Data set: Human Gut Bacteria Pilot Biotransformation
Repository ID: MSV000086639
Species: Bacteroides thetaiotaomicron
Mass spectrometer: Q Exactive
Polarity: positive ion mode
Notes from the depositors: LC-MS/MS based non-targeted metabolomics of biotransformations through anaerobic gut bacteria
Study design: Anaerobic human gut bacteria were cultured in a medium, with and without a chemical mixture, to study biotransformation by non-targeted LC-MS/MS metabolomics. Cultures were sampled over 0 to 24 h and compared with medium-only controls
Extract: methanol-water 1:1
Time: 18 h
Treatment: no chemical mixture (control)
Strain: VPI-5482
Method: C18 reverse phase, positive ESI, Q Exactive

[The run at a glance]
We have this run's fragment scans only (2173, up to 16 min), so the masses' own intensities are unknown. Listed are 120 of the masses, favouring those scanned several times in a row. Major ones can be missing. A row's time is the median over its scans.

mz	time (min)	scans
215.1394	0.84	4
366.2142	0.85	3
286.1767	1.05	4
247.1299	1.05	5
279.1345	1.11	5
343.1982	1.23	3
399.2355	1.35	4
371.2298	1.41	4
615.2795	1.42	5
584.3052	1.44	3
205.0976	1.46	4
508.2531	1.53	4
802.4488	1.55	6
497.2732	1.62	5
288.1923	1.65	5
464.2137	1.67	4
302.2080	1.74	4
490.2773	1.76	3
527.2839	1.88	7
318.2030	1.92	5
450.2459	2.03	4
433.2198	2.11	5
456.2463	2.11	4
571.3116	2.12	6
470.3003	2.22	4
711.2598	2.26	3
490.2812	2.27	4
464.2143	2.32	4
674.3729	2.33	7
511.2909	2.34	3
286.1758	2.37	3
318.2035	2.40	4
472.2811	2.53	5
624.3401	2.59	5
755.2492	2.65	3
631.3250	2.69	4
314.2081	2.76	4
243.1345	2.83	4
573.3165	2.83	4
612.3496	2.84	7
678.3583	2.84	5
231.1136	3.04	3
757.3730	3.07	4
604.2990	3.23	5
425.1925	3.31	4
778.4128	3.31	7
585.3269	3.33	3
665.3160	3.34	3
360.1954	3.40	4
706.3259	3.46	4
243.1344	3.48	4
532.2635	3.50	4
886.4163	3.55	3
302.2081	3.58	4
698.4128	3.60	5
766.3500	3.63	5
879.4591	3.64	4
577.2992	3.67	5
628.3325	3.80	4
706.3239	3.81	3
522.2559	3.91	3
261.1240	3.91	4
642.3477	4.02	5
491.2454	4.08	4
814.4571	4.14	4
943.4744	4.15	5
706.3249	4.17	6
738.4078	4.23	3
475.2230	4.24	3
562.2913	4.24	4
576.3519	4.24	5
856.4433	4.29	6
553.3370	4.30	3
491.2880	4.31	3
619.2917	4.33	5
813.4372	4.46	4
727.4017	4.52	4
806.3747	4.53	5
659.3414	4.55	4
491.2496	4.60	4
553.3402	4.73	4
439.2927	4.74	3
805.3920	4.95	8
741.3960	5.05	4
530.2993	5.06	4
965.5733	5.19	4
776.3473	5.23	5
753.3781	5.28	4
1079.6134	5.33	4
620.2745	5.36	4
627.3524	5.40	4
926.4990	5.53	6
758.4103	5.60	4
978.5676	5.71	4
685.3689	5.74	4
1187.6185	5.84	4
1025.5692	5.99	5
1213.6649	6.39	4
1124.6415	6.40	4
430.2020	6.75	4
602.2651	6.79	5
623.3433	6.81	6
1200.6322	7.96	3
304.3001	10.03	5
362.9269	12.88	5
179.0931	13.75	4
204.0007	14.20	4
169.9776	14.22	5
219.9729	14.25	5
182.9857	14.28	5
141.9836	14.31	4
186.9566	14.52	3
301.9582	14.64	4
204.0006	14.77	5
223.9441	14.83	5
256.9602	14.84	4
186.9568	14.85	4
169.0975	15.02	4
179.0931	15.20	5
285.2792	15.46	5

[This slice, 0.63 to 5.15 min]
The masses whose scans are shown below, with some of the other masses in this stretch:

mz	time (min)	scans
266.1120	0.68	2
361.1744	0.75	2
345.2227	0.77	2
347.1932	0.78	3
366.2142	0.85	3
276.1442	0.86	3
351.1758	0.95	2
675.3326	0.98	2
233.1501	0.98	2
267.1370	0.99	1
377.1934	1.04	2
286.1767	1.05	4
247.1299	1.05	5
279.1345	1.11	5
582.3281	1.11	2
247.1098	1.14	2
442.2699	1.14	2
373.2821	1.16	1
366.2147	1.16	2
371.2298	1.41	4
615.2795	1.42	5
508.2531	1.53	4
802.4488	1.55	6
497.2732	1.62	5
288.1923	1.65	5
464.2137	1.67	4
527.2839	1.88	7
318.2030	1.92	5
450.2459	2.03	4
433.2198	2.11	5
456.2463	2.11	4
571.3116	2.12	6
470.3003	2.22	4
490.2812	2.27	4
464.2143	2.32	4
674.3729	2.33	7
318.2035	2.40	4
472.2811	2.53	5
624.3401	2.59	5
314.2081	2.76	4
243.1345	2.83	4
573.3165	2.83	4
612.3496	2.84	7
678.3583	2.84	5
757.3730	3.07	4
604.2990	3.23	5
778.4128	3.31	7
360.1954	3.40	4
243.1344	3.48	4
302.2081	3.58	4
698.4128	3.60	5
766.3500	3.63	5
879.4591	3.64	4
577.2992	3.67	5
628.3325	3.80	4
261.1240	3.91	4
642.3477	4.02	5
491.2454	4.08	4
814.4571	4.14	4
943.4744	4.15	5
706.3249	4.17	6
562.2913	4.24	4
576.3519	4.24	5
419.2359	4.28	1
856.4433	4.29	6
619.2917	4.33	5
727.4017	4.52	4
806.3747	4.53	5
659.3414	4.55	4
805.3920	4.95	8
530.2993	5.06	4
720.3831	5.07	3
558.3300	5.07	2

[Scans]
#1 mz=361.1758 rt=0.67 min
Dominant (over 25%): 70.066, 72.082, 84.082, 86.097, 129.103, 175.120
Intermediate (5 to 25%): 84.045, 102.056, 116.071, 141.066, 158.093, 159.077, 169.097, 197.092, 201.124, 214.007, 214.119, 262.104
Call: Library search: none. No confident formula. Low-mass fragments fit 169.097 C8H13N2O2+, 159.077 C6H11N2O3+, 158.093 C6H12N3O2+, 141.066 C6H9N2O2+, 129.103 C6H13N2O+, 116.071 C5H10NO2+, 102.056 C4H8NO2+, 86.097 C5H12N+, 84.082 C5H10N+, 84.045 C4H6NO+. Possible markers: 86.097 (leucine or isoleucine immonium), 84.082 (lysine or pipecolate immonium).

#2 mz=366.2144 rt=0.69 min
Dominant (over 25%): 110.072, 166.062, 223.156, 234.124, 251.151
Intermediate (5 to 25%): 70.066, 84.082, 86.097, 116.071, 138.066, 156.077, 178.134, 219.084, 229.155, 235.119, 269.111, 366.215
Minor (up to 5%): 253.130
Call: [M+H]+ of C17H27N5O4; a weak lead is CC(C)CC(N)C(=O)NC(Cc1cnc[nH]1)C(=O)N1CCCC1C(=O)O or something close to it. Estimated probability 0.53.
Peaks:
366.215 = C17H28N5O4+ (precursor)
253.130 = C11H17N4O3+
251.151 = C12H19N4O2+
235.119 = C11H15N4O2+
234.124 = C12H16N3O2+
229.155 = C11H21N2O3+
223.156 = C11H19N4O+
178.134 = C10H16N3+
166.062 = C7H8N3O2+
156.077 = C6H10N3O2+
138.066 = C6H8N3O+
116.071 = C5H10NO2+
110.072 = C5H8N3+
86.097 = C5H12N+
84.082 = C5H10N+
70.066 = C4H8N+
Candidates for C17H27N5O4 [M+H]+, with the chance of each:
CC(C)CC(N)C(=O)NC(Cc1cnc[nH]1)C(=O)N1CCCC1C(=O)O, p=0.39
CCC(C)C(N)C(=O)NC(Cc1cnc[nH]1)C(=O)N1CCCC1C(=O)O, p=0.17
none of these, p=0.44

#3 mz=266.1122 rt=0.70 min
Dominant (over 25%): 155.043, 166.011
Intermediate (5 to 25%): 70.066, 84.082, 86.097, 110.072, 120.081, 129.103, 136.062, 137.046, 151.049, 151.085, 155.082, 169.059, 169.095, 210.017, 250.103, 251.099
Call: Ion C10H17N3NaO4+, likely [M+Na]+ of C10H17N3O4; structure open. Another ion of the same compound would help confirm this. Estimated probability 0.76.
Peaks:
169.095 = C6H14N2NaO2+
169.059 = C5H10N2NaO3+
166.011 = C5H5NNaO4+
155.082 = C7H11N2O2+
155.043 = C4H8N2NaO3+
151.085 = C6H12N2NaO+
151.049 = C5H8N2NaO2+
129.103 = C6H13N2O+
120.081 = C8H10N+
110.072 = C5H8N3+
86.097 = C5H12N+
84.082 = C5H10N+
70.066 = C4H8N+

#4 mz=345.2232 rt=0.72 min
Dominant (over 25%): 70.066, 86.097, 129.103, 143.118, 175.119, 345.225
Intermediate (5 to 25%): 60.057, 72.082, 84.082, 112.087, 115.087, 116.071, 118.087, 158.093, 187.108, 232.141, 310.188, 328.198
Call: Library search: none. No confident formula. Low-mass fragments fit 158.093 C6H12N3O2+, 143.118 C7H15N2O+, 129.103 C6H13N2O+, 118.087 C5H12NO2+, 116.071 C5H10NO2+, 115.087 C5H11N2O+, 112.087 C5H10N3+, 86.097 C5H12N+, 84.082 C5H10N+. Possible markers: 86.097 (leucine or isoleucine immonium), 84.082 (lysine or pipecolate immonium).

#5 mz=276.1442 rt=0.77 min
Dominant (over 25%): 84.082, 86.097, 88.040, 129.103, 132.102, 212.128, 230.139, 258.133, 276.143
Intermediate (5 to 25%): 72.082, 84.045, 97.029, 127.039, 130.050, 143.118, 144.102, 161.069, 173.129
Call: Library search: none. No confident formula. Mass differences fit H2O to 258.133, CH2O2 to 230.139, CH2O2 + H2O to 212.128, C5H8O4 to 144.102. Low-mass fragments fit 173.129 C8H17N2O2+, 144.102 C7H14NO2+, 143.118 C7H15N2O+, 132.102 C6H14NO2+, 130.050 C5H8NO3+, 129.103 C6H13N2O+, 127.039 C6H7O3+, 97.029 C5H5O2+, 88.040 C3H6NO2+, 86.097 C5H12N+, 84.082 C5H10N+, 84.045 C4H6NO+. Possible markers: 86.097 (leucine or isoleucine immonium), 84.082 (lysine or pipecolate immonium), 84.045 (glutamate or glutamine fragment).

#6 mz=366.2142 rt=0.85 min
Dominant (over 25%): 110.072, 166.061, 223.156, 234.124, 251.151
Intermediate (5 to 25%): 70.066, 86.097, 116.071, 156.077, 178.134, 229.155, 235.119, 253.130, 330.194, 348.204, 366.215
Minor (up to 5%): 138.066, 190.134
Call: [M+H]+ of C17H27N5O4; a weak lead is CC(C)CC(N)C(=O)NC(Cc1cnc[nH]1)C(=O)N1CCCC1C(=O)O or something close to it. Estimated probability 0.53.
Peaks:
366.215 = C17H28N5O4+ (precursor)
348.204 = C17H26N5O3+
330.194 = C17H24N5O2+
253.130 = C11H17N4O3+
251.151 = C12H19N4O2+
235.119 = C11H15N4O2+
234.124 = C12H16N3O2+
229.155 = C11H21N2O3+
223.156 = C11H19N4O+
178.134 = C10H16N3+
166.061 = C7H8N3O2+
156.077 = C6H10N3O2+
138.066 = C6H8N3O+
116.071 = C5H10NO2+
110.072 = C5H8N3+
86.097 = C5H12N+
70.066 = C4H8N+
Candidates for C17H27N5O4 [M+H]+, with the chance of each:
CC(C)CC(N)C(=O)NC(Cc1cnc[nH]1)C(=O)N1CCCC1C(=O)O, p=0.39
CCC(C)C(N)C(=O)NC(Cc1cnc[nH]1)C(=O)N1CCCC1C(=O)O, p=0.17
none of these, p=0.44

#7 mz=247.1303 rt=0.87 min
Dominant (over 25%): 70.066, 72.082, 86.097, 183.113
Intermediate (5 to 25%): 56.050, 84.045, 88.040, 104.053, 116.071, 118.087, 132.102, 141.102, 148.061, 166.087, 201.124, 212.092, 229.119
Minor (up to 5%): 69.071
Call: [M+H]+ of C10H18N2O5; a weak lead is H-glu-val-oh, CC(C)C(NC(=O)C(N)CCC(=O)O)C(=O)O or something close to it. Estimated probability 0.52. Class: Carboxylic acids and derivatives.
Peaks:
229.119 = C10H17N2O4+
212.092 = C10H14NO4+
201.124 = C9H17N2O3+
183.113 = C9H15N2O2+
166.087 = C9H12NO2+
148.061 = C5H10NO4+
141.102 = C7H13N2O+
132.102 = C6H14NO2+
118.087 = C5H12NO2+
116.071 = C5H10NO2+
88.040 = C3H6NO2+
86.097 = C5H12N+
84.045 = C4H6NO+
72.082 = C4H10N+
70.066 = C4H8N+
69.071 = C5H9+
56.050 = C3H6N+
Candidates for C10H18N2O5 [M+H]+, with the chance of each:
H-glu-val-oh, CC(C)C(NC(=O)C(N)CCC(=O)O)C(=O)O, p=0.42
gamma-glutamylvaline, CC(C)C(NC(=O)CCC(N)C(=O)O)C(=O)O, p=0.11
none of these, p=0.47

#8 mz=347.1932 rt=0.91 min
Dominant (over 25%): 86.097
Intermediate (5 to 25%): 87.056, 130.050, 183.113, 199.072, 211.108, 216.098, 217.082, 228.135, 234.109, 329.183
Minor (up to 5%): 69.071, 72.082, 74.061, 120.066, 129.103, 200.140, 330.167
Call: [M+H]+ of C14H26N4O6; a weak lead is Ile-Asn-Thr, CCC(C)C(N)C(=O)NC(CC(N)=O)C(=O)NC(C(=O)O)C(C)O or something close to it. Estimated probability 0.52. Class: Polypeptides.
Peaks:
330.167 = C14H24N3O6+
329.183 = C14H25N4O5+
234.109 = C8H16N3O5+
228.135 = C10H18N3O3+
217.082 = C8H13N2O5+
216.098 = C8H14N3O4+
211.108 = C10H15N2O3+
200.140 = C9H18N3O2+
199.072 = C8H11N2O4+
183.113 = C9H15N2O2+
130.050 = C5H8NO3+
87.056 = C3H7N2O+
86.097 = C5H12N+
72.082 = C4H10N+
69.071 = C5H9+
Candidates for C14H26N4O6 [M+H]+, with the chance of each:
Ile-Asn-Thr, CCC(C)C(N)C(=O)NC(CC(N)=O)C(=O)NC(C(=O)O)C(C)O, p=0.42
Leu-Asn-Thr, CC(C)CC(N)C(=O)NC(CC(N)=O)C(=O)NC(C(=O)O)C(C)O, p=0.07
none of these, p=0.51

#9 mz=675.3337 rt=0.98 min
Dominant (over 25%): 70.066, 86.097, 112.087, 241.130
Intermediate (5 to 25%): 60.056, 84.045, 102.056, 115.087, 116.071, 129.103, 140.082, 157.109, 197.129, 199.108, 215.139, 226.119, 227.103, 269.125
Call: [M+H]+ of C27H46N8O12; a weak lead is CC(C)CC(NC(=O)C(CCC(=O)O)NC(=O)C(N)CCCN=C(N)N)C(=O)NC(CCC(=O)O)C(=O)NC(CCC(=O)O)C(=O)O or something close to it. Estimated probability 0.50. Class: Polypeptides.
Peaks:
269.125 = C11H17N4O4+
241.130 = C10H17N4O3+
227.103 = C10H15N2O4+
226.119 = C10H16N3O3+
215.139 = C10H19N2O3+
199.108 = C9H15N2O3+
197.129 = C10H17N2O2+
157.109 = C6H13N4O+
140.082 = C6H10N3O+
129.103 = C6H13N2O+
116.071 = C5H10NO2+
115.087 = C5H11N2O+
112.087 = C5H10N3+
102.056 = C4H8NO2+
86.097 = C5H12N+
84.045 = C4H6NO+
70.066 = C4H8N+

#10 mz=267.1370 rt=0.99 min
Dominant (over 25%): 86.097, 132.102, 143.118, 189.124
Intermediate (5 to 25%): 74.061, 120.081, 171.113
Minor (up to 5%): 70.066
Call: Ion formula probably C13H19N2O4+. Estimated probability 0.63.
Peaks:
171.113 = C8H15N2O2+
143.118 = C7H15N2O+
132.102 = C6H14NO2+
120.081 = C8H10N+
86.097 = C5H12N+
74.061 = C3H8NO+

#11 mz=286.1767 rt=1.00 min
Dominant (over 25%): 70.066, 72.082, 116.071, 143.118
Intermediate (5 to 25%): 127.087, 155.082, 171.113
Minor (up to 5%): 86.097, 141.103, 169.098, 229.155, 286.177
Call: [M+H]+ of C13H23N3O4; a weak lead is Ala-Val-Pro, CC(N)C(=O)NC(C(=O)N1CCCC1C(=O)O)C(C)C or something close to it. Estimated probability 0.51. Class: Carboxylic acids and derivatives.
Peaks:
286.177 = C13H24N3O4+ (precursor)
171.113 = C8H15N2O2+
169.098 = C8H13N2O2+
155.082 = C7H11N2O2+
143.118 = C7H15N2O+
141.103 = C7H13N2O+
127.087 = C6H11N2O+
116.071 = C5H10NO2+
86.097 = C5H12N+
72.082 = C4H10N+
70.066 = C4H8N+

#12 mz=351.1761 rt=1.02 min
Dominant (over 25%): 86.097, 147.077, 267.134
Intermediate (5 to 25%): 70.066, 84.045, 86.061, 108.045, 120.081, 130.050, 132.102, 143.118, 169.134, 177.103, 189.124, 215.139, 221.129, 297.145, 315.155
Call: Ion formula probably C14H27N2O8+. Estimated probability 0.52.
Peaks:
315.155 = C14H23N2O6+
297.145 = C14H21N2O5+
267.134 = C13H19N2O4+
221.129 = C12H17N2O2+
215.139 = C10H19N2O3+
189.124 = C8H17N2O3+
177.103 = C10H13N2O+
169.134 = C9H17N2O+
147.077 = C5H11N2O3+
143.118 = C7H15N2O+
132.102 = C6H14NO2+
130.050 = C5H8NO3+
120.081 = C8H10N+
108.045 = C6H6NO+
86.097 = C5H12N+
86.061 = C4H8NO+
84.045 = C4H6NO+
70.066 = C4H8N+

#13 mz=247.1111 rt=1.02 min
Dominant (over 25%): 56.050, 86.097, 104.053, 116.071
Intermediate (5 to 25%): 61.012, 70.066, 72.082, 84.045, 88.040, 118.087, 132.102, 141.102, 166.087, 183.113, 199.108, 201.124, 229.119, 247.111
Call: Likely Methionylproline, CSCCC(N)C(=O)N1CCCC1C(=O)O or a close isomer (C10H18N2O3S, [M+H]+). Estimated probability 0.74. Class: Carboxylic acids and derivatives.
Peaks:
247.111 = C10H19N2O3S+ (precursor)
201.124 = C9H17N2O3+
199.108 = C9H15N2O3+
183.113 = C9H15N2O2+
166.087 = C9H12NO2+
141.102 = C7H13N2O+
132.102 = C6H14NO2+
118.087 = C5H12NO2+
116.071 = C5H10NO2+
104.053 = C4H10NS+
88.040 = C3H6NO2+
86.097 = C5H12N+
84.045 = C4H6NO+
72.082 = C4H10N+
70.066 = C4H8N+
61.012 = C2H5S+
56.050 = C3H6N+

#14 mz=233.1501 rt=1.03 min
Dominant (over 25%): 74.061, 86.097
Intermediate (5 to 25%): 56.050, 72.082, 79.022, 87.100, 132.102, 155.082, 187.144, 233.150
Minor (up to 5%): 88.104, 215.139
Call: Ion C10H21N2O4+, likely [M+H]+ of C10H20N2O4; structure open. Estimated probability 0.97. Class: Carboxylic acids and derivatives.
Peaks:
233.150 = C10H21N2O4+ (precursor)
215.139 = C10H19N2O3+
187.144 = C9H19N2O2+
155.082 = C7H11N2O2+
132.102 = C6H14NO2+
86.097 = C5H12N+
74.061 = C3H8NO+
72.082 = C4H10N+
56.050 = C3H6N+

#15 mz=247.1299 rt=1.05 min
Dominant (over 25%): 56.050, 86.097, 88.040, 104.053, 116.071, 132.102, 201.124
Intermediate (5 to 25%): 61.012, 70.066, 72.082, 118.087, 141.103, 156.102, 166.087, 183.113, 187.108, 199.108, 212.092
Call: [M+H]+ of C10H18N2O5; a weak lead is Asp-Ile, CCC(C)C(NC(=O)C(N)CC(=O)O)C(=O)O or something close to it. Estimated probability 0.63. Class: Carboxylic acids and derivatives.
Peaks:
212.092 = C10H14NO4+
201.124 = C9H17N2O3+
199.108 = C9H15N2O3+
187.108 = C8H15N2O3+
183.113 = C9H15N2O2+
166.087 = C9H12NO2+
156.102 = C8H14NO2+
141.103 = C7H13N2O+
132.102 = C6H14NO2+
118.087 = C5H12NO2+
116.071 = C5H10NO2+
88.040 = C3H6NO2+
86.097 = C5H12N+
72.082 = C4H10N+
70.066 = C4H8N+
56.050 = C3H6N+

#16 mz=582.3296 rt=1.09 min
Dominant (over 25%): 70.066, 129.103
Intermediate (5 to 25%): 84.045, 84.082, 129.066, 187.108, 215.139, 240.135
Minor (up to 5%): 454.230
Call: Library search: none. No confident formula. Low-mass fragments fit 129.103 C6H13N2O+, 129.066 C5H9N2O2+, 84.082 C5H10N+, 84.045 C4H6NO+. Possible markers: 84.082 (lysine or pipecolate immonium).

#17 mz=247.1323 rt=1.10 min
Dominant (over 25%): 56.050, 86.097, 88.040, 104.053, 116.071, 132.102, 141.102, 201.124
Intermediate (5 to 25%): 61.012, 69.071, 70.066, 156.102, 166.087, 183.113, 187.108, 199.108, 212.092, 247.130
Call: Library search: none. No confident formula. Low-mass fragments fit 141.102 C7H13N2O+, 86.097 C5H12N+. Possible markers: 86.097 (leucine or isoleucine immonium).

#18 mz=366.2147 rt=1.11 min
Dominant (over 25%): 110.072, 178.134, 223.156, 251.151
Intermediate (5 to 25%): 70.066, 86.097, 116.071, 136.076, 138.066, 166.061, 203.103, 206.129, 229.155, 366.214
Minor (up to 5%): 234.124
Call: Ion C17H28N5O4+, likely [M+H]+ of C17H27N5O4; structure open. Estimated probability 1.00. Class: Carboxylic acids and derivatives.
Peaks:
366.214 = C17H28N5O4+ (precursor)
251.151 = C12H19N4O2+
234.124 = C12H16N3O2+
229.155 = C11H21N2O3+
223.156 = C11H19N4O+
206.129 = C11H16N3O+
203.103 = C8H15N2O4+
178.134 = C10H16N3+
166.061 = C7H8N3O2+
138.066 = C6H8N3O+
136.076 = C8H10NO+
116.071 = C5H10NO2+
110.072 = C5H8N3+
86.097 = C5H12N+
70.066 = C4H8N+
Candidates for C17H27N5O4 [M+H]+, with the chance of each:
CCC(C)C(NC(=O)C(N)Cc1cnc[nH]1)C(=O)N1CCCC1C(=O)O, p=0.17
CC(C)CC(NC(=O)C(N)Cc1cnc[nH]1)C(=O)N1CCCC1C(=O)O, p=0.16
none of these, p=0.67

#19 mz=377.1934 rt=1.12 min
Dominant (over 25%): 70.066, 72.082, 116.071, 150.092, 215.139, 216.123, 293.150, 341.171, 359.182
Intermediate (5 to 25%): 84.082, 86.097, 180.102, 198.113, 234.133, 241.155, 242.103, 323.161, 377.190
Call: Ion C16H29N2O8+, likely [M+H]+ of C16H28N2O8; structure open. Estimated probability 0.90. Class: Carboxylic acids and derivatives.
Peaks:
377.190 = C16H29N2O8+ (precursor)
359.182 = C16H27N2O7+
341.171 = C16H25N2O6+
323.161 = C16H23N2O5+
293.150 = C15H21N2O4+
242.103 = C11H16NO5+
241.155 = C12H21N2O3+
216.123 = C10H18NO4+
215.139 = C10H19N2O3+
198.113 = C10H16NO3+
180.102 = C10H14NO2+
150.092 = C9H12NO+
116.071 = C5H10NO2+
86.097 = C5H12N+
84.082 = C5H10N+
72.082 = C4H10N+
70.066 = C4H8N+
Candidates for C16H28N2O8 [M+H]+, with the chance of each:
CC(C)C(NCC(=O)C(O)C(O)C(O)CO)C(=O)N1CCCC1C(=O)O (in silico), p=0.09
CC(C)C(NCC1(O)OC(CO)C(O)C1O)C(=O)N1CCCC1C(=O)O (in silico), p=0.05
none of these, p=0.86

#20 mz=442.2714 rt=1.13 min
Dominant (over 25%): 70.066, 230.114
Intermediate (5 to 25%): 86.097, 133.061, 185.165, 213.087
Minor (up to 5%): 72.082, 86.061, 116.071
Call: Ion formula probably C25H36N3O4+. The call may need more than this one scan. Estimated probability 0.59.
Peaks:
230.114 = C9H16N3O4+
213.087 = C9H13N2O4+
185.165 = C10H21N2O+
133.061 = C4H9N2O3+
86.097 = C5H12N+
72.082 = C4H10N+
70.066 = C4H8N+

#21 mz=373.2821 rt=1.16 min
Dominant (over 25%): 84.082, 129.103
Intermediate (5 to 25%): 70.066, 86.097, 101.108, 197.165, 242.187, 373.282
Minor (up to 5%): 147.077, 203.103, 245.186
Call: [M+H]+ of C18H36N4O4; a weak lead is Leu-Lys-Leu, CC(C)CC(N)C(=O)NC(CCCCN)C(=O)NC(CC(C)C)C(=O)O or something close to it. Estimated probability 0.52. Class: Polypeptides.
Peaks:
373.282 = C18H37N4O4+ (precursor)
242.187 = C12H24N3O2+
197.165 = C11H21N2O+
147.077 = C5H11N2O3+
129.103 = C6H13N2O+
101.108 = C5H13N2+
86.097 = C5H12N+
84.082 = C5H10N+
70.066 = C4H8N+

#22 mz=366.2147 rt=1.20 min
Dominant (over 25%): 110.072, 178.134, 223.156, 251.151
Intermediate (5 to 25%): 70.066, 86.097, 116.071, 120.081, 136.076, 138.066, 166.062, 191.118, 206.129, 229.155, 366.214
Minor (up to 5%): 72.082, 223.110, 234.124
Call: Ion C17H28N5O4+, likely [M+H]+ of C17H27N5O4; structure open. Estimated probability 1.00. Class: Carboxylic acids and derivatives.
Peaks:
366.214 = C17H28N5O4+ (precursor)
251.151 = C12H19N4O2+
234.124 = C12H16N3O2+
229.155 = C11H21N2O3+
223.156 = C11H19N4O+
206.129 = C11H16N3O+
191.118 = C11H15N2O+
178.134 = C10H16N3+
166.062 = C7H8N3O2+
138.066 = C6H8N3O+
136.076 = C8H10NO+
120.081 = C8H10N+
116.071 = C5H10NO2+
110.072 = C5H8N3+
86.097 = C5H12N+
70.066 = C4H8N+
Candidates for C17H27N5O4 [M+H]+, with the chance of each:
CCC(C)C(NC(=O)C(N)Cc1cnc[nH]1)C(=O)N1CCCC1C(=O)O, p=0.17
CC(C)CC(NC(=O)C(N)Cc1cnc[nH]1)C(=O)N1CCCC1C(=O)O, p=0.16
none of these, p=0.67

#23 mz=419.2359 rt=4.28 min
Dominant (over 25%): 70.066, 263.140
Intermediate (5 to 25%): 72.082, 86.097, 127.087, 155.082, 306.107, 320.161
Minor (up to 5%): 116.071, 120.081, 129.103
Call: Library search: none. No confident formula. Low-mass fragments fit 155.082 C7H11N2O2+, 127.087 C6H11N2O+, 86.097 C5H12N+.

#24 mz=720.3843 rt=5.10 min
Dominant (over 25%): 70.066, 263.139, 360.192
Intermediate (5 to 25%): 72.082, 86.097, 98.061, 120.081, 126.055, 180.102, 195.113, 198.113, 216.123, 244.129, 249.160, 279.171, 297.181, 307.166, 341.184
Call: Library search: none. No confident formula. Low-mass fragments fit 126.055 C6H8NO2+, 120.081 C8H10N+, 98.061 C5H8NO+, 86.097 C5H12N+.

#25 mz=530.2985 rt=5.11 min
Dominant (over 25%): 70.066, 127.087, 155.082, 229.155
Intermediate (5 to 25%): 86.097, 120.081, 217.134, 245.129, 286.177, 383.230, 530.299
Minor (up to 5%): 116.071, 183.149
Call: [M+H]+ of C27H39N5O6; a weak lead is CCC(C)C(NC(=O)C1CCCN1C(=O)CNC(=O)C1CCCN1C(=O)C(N)Cc1ccccc1)C(=O)O or something close to it. Estimated probability 0.53. Class: Polypeptides.
Peaks:
530.299 = C27H40N5O6+ (precursor)
383.230 = C18H31N4O5+
286.177 = C13H24N3O4+
245.129 = C14H17N2O2+
229.155 = C11H21N2O3+
217.134 = C13H17N2O+
183.149 = C10H19N2O+
155.082 = C7H11N2O2+
127.087 = C6H11N2O+
120.081 = C8H10N+
86.097 = C5H12N+
70.066 = C4H8N+
Candidates for C27H39N5O6 [M+H]+, with the chance of each:
CCC(C)C(NC(=O)C1CCCN1C(=O)CNC(=O)C1CCCN1C(=O)C(N)Cc1ccccc1)C(=O)O, p=0.40
CC(C)CC(NC(=O)C1CCCN1C(=O)CNC(=O)C1CCCN1C(=O)C(N)Cc1ccccc1)C(=O)O (in silico), p=0.04
none of these, p=0.56

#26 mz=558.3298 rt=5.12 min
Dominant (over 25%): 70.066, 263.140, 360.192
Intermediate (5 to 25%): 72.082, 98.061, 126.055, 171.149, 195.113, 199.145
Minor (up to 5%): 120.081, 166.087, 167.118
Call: Likely CC(C)C(N)C(=O)NC(C(=O)N1CCCC1C(=O)N1CCCC1C(=O)NC(Cc1ccccc1)C(=O)O)C(C)C or a close isomer (C29H43N5O6, [M+H]+). Estimated probability 0.77. Class: Polypeptides.
Peaks:
360.192 = C19H26N3O4+
263.140 = C14H19N2O3+
199.145 = C10H19N2O2+
195.113 = C10H15N2O2+
171.149 = C9H19N2O+
126.055 = C6H8NO2+
98.061 = C5H8NO+
72.082 = C4H10N+
70.066 = C4H8N+

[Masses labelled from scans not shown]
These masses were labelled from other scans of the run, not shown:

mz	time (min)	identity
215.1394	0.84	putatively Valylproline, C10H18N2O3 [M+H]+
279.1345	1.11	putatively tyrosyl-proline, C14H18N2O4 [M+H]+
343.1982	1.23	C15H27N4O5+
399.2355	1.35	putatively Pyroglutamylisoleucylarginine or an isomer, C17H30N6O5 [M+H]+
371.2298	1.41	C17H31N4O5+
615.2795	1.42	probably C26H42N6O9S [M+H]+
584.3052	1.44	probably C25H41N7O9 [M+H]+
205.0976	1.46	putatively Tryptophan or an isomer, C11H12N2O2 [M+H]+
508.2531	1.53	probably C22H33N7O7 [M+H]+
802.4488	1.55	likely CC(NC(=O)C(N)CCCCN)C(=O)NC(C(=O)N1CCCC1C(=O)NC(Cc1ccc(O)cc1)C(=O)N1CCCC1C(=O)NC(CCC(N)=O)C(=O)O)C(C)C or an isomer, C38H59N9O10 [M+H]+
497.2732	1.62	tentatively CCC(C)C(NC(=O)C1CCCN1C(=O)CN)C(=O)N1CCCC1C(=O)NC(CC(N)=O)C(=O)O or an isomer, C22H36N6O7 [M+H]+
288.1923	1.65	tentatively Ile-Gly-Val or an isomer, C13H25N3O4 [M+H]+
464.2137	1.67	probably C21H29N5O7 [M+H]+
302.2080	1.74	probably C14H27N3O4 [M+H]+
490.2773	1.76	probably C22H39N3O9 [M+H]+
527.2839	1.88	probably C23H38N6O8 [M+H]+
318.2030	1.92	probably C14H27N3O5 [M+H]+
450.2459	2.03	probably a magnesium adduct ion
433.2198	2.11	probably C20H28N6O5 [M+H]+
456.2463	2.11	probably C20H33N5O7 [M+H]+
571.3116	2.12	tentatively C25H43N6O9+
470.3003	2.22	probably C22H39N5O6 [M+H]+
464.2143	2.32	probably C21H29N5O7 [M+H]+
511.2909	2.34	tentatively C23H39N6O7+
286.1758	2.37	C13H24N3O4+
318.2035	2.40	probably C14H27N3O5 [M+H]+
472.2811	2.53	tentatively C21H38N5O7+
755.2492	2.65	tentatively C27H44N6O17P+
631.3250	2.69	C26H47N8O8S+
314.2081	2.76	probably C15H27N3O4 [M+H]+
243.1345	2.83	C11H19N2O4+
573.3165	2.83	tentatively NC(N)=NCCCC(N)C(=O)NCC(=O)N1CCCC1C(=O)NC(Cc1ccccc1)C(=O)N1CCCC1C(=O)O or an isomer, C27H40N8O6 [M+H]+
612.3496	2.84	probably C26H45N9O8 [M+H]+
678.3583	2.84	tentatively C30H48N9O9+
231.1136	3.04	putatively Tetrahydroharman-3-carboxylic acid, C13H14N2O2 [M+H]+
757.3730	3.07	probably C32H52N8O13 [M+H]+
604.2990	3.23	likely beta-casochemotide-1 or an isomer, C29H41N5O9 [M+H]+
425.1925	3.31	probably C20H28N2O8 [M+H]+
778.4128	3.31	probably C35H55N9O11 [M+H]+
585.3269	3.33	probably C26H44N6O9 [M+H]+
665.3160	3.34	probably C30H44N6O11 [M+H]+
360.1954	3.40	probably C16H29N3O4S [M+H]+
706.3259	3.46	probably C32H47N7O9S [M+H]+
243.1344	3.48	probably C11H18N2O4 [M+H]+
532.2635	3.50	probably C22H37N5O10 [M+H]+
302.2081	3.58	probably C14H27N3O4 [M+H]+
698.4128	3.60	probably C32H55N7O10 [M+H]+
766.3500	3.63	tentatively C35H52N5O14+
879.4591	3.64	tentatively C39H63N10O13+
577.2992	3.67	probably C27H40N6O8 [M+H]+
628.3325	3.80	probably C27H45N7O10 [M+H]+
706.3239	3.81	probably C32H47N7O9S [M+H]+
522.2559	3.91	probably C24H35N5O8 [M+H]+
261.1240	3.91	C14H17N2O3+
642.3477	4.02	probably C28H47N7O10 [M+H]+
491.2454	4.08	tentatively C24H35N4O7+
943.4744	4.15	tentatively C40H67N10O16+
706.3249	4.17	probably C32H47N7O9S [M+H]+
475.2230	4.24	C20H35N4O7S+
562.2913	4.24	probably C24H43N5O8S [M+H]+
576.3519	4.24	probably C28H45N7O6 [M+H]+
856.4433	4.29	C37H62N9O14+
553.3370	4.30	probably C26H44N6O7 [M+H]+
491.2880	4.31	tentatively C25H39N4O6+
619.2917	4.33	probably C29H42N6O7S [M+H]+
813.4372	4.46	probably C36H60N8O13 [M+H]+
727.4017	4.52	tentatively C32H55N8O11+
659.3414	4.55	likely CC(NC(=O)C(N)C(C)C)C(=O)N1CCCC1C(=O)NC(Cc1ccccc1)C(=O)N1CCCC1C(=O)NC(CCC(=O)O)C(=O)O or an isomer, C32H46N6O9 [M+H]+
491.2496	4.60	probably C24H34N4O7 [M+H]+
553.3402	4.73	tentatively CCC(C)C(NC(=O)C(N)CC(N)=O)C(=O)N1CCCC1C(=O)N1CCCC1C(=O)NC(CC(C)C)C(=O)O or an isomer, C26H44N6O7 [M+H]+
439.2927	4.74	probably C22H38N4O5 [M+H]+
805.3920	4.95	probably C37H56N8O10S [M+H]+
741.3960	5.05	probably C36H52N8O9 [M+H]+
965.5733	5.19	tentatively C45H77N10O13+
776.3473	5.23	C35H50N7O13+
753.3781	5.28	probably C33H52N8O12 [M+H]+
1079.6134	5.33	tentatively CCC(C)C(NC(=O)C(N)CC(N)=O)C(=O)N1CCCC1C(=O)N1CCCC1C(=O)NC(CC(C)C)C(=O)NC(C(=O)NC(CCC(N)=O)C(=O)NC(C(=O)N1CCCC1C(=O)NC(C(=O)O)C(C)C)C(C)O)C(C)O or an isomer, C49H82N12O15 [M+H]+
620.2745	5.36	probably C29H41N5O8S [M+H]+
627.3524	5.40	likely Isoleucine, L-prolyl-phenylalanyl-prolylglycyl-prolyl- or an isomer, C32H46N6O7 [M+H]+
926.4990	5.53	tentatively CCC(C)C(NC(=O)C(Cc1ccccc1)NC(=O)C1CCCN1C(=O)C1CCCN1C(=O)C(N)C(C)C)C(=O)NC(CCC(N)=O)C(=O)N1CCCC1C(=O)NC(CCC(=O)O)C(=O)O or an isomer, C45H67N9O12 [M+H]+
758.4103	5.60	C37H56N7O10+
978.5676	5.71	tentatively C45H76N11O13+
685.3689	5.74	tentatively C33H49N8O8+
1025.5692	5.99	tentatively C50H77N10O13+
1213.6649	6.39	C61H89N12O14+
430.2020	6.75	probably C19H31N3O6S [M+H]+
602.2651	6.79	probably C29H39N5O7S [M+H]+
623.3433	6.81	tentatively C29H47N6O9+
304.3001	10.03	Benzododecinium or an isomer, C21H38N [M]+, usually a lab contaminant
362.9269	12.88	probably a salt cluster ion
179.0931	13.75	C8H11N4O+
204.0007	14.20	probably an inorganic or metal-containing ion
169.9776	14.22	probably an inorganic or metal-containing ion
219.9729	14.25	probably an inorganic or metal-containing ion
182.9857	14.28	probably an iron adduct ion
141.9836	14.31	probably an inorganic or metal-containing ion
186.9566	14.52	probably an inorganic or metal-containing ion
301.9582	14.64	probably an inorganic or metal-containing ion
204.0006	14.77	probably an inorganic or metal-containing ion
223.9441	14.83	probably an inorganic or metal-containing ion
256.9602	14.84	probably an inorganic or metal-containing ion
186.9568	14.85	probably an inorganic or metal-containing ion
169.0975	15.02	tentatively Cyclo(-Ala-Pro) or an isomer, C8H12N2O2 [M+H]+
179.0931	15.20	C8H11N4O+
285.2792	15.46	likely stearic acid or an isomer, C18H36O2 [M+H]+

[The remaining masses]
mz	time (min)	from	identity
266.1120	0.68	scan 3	probably C10H17N3O4 [M+Na]+
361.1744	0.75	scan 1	unknown
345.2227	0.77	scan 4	unknown
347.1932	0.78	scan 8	tentatively Ile-Asn-Thr or an isomer, C14H26N4O6 [M+H]+
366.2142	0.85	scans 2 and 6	tentatively CC(C)CC(N)C(=O)NC(Cc1cnc[nH]1)C(=O)N1CCCC1C(=O)O or an isomer, C17H27N5O4 [M+H]+
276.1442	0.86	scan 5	unknown
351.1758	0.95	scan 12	tentatively C14H27N2O8+
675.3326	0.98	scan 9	tentatively CC(C)CC(NC(=O)C(CCC(=O)O)NC(=O)C(N)CCCN=C(N)N)C(=O)NC(CCC(=O)O)C(=O)NC(CCC(=O)O)C(=O)O or an isomer, C27H46N8O12 [M+H]+
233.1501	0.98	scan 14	probably C10H20N2O4 [M+H]+
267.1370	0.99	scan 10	tentatively C13H19N2O4+
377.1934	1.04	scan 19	probably C16H28N2O8 [M+H]+
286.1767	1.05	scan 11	tentatively Ala-Val-Pro or an isomer, C13H23N3O4 [M+H]+
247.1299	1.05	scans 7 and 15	tentatively H-glu-val-oh or an isomer, C10H18N2O5 [M+H]+
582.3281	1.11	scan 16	unknown
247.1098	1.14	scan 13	likely Methionylproline or an isomer, C10H18N2O3S [M+H]+
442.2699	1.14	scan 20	tentatively C25H36N3O4+
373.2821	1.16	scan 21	tentatively Leu-Lys-Leu or an isomer, C18H36N4O4 [M+H]+
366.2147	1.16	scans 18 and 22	probably C17H27N5O4 [M+H]+
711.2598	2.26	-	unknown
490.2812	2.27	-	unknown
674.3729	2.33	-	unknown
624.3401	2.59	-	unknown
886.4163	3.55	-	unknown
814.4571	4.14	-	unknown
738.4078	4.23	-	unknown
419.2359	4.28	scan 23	unknown
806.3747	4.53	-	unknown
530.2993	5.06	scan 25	tentatively CCC(C)C(NC(=O)C1CCCN1C(=O)CNC(=O)C1CCCN1C(=O)C(N)Cc1ccccc1)C(=O)O or an isomer, C27H39N5O6 [M+H]+
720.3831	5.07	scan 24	unknown
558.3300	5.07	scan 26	likely CC(C)C(N)C(=O)NC(C(=O)N1CCCC1C(=O)N1CCCC1C(=O)NC(Cc1ccccc1)C(=O)O)C(C)C or an isomer, C29H43N5O6 [M+H]+
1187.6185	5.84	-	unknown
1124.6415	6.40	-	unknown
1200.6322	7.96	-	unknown